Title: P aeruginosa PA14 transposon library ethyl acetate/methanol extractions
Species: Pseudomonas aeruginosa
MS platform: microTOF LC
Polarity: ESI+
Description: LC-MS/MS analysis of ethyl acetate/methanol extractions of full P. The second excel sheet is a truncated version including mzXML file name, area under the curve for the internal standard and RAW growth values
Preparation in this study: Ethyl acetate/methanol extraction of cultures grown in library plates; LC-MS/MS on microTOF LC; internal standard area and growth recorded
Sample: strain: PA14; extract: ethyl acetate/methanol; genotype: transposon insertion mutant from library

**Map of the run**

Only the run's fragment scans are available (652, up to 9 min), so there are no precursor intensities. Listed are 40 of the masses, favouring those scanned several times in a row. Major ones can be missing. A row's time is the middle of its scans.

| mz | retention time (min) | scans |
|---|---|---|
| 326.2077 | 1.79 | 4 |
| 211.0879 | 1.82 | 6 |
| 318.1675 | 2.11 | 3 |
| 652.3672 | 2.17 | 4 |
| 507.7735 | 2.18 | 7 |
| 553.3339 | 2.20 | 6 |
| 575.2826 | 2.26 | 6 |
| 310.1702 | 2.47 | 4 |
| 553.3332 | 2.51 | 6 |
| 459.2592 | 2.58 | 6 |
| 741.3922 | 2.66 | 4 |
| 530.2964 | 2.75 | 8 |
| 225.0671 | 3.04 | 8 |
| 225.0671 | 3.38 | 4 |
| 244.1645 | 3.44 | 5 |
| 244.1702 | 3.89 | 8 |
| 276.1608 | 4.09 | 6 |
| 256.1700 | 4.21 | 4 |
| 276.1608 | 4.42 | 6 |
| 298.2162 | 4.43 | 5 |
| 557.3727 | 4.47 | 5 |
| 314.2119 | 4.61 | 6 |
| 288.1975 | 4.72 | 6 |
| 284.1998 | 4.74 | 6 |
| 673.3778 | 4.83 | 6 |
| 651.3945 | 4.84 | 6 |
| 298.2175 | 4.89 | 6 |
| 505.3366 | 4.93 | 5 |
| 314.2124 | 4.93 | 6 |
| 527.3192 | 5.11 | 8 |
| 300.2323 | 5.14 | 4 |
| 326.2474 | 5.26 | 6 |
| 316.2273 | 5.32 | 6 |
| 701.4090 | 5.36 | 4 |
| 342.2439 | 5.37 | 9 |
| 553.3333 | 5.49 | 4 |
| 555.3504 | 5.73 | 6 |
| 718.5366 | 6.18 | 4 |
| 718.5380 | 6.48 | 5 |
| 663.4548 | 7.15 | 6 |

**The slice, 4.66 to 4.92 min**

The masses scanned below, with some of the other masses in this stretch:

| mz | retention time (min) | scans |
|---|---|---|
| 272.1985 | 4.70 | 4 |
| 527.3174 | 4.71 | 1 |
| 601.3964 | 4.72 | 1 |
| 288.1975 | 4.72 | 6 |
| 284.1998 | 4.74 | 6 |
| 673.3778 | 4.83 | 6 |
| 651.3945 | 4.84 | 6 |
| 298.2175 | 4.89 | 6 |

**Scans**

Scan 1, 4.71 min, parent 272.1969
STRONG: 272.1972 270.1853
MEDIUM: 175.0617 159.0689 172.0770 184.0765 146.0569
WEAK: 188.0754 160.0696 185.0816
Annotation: Likely magnesium adduct ion: MgC13H27N3Na+. This scan alone may not settle the call. Estimated probability 0.64.

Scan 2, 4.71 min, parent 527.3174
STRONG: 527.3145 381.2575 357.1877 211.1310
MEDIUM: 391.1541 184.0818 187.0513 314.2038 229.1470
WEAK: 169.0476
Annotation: Likely Rha-C10-C10, CCCCCCCC(CC(=O)O)OC(=O)CC(CCCCCCC)OC1OC(C)C(O)C(O)C1O or a close isomer (C26H48O9, [M+Na]+). Estimated probability 0.77.
Fragment ions: 381.2575 = C20H38NaO5+ | 527.3145 = C26H48NaO9+ (precursor)

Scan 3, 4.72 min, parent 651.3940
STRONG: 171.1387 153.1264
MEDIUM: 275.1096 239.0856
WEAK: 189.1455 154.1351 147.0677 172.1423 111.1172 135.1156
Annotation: [M+H]+ of C32H58O13; a weak lead is Rha-Rha-C10-C10, CCCCCCCC(CC(=O)O)OC(=O)CC(CCCCCCC)OC1OC(C)C(O)C(O)C1OC1OC(C)C(O)C(O)C1O or something close to it. Estimated probability 0.59.
Fragment ions: 111.1172 = C8H15+ | 135.1156 = C10H15+ | 153.1264 = C10H17O+ | 171.1387 = C10H19O2+ | 239.0856 = C19H11+

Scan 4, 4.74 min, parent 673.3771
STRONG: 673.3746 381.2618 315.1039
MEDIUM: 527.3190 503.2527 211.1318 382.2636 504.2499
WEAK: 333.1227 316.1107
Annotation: Elutes with scan 3, and together they fit one molecule, C32H58O13, as [M+H]+ there and [M+Na]+ here. [M+Na]+ of C32H58O13; a weak lead is Rha-Rha-C10-C10, CCCCCCCC(CC(=O)O)OC(=O)CC(CCCCCCC)OC1OC(C)C(O)C(O)C1OC1OC(C)C(O)C(O)C1O or something close to it. Estimated probability 0.63. Class: Fatty Acyls.
Fragment ions: 503.2527 = C24H39O11+ | 527.3190 = C26H48NaO9+ | 673.3746 = C32H58NaO13+ (precursor)

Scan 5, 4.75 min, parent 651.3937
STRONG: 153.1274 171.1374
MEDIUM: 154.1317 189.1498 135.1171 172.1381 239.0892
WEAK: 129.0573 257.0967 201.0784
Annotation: [M+H]+ of C32H58O13; a weak lead is Rha-Rha-C10-C10, CCCCCCCC(CC(=O)O)OC(=O)CC(CCCCCCC)OC1OC(C)C(O)C(O)C1OC1OC(C)C(O)C(O)C1O or something close to it. Estimated probability 0.61.
Fragment ions: 135.1171 = C10H15+ | 153.1274 = C10H17O+ | 171.1374 = C10H19O2+ | 189.1498 = C10H21O3+ | 239.0892 = C12H15O5+ | 257.0967 = C19H13O+

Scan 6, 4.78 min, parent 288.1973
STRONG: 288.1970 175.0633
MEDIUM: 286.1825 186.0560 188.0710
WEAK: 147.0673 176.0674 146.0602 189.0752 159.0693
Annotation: Likely calcium adduct ion: CaC17H30N+. Estimated probability 0.56.

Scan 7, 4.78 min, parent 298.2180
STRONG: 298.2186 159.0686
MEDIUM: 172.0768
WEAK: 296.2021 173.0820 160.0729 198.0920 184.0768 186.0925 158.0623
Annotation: [M+H]+ of C20H27NO; a weak lead is CCCCCCCCC=CCc1cc(=O)c2ccccc2[nH]1 or something close to it. Estimated probability 0.52. Class: Quinolines and derivatives.
Fragment ions: 172.0768 = C11H10NO+ | 184.0768 = C12H10NO+ | 186.0925 = C12H12NO+ | 198.0920 = C13H12NO+ | 298.2186 = C20H28NO+ (precursor)

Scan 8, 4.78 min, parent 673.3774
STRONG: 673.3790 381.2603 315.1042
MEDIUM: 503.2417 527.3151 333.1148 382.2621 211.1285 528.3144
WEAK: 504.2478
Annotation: Elutes with scan 3, and the two masses fit one molecule, C32H58O13, as [M+H]+ there and [M+Na]+ here. [M+Na]+ of C32H58O13; a weak lead is Rha-Rha-C10-C10, CCCCCCCC(CC(=O)O)OC(=O)CC(CCCCCCC)OC1OC(C)C(O)C(O)C1OC1OC(C)C(O)C(O)C1O or something close to it. Estimated probability 0.63.
Fragment ions: 211.1285 = C10H20NaO3+ | 503.2417 = C22H40NaO11+ | 527.3151 = C26H48NaO9+ | 673.3790 = C32H58NaO13+ (precursor)

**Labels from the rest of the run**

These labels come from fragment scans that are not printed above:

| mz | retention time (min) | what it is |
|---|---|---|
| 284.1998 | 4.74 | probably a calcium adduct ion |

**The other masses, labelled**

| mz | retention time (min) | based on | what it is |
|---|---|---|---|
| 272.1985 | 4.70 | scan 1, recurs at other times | probably a magnesium adduct ion (perhaps background, or a peak's tail) |
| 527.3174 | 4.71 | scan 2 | likely Rha-C10-C10 or an isomer, C26H48O9 [M+Na]+ |
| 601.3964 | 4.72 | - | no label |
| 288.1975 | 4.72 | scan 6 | probably a calcium adduct ion |
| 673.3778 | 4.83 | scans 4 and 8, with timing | probably [M+Na]+ of the molecule that gives 651.3945 (tentatively Rha-Rha-C10-C10 or an isomer) |
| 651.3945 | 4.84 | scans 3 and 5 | tentatively Rha-Rha-C10-C10 or an isomer, C32H58O13 [M+H]+ |
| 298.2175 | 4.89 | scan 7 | tentatively CCCCCCCCC=CCc1cc(=O)c2ccccc2[nH]1 or an isomer, C20H27NO [M+H]+ |

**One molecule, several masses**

- At 4.84 min, 2 masses probably come from one molecule, tentatively Rha-Rha-C10-C10 or an isomer (C32H58O13): 651.3945 [M+H]+ and 673.3778 [M+Na]+.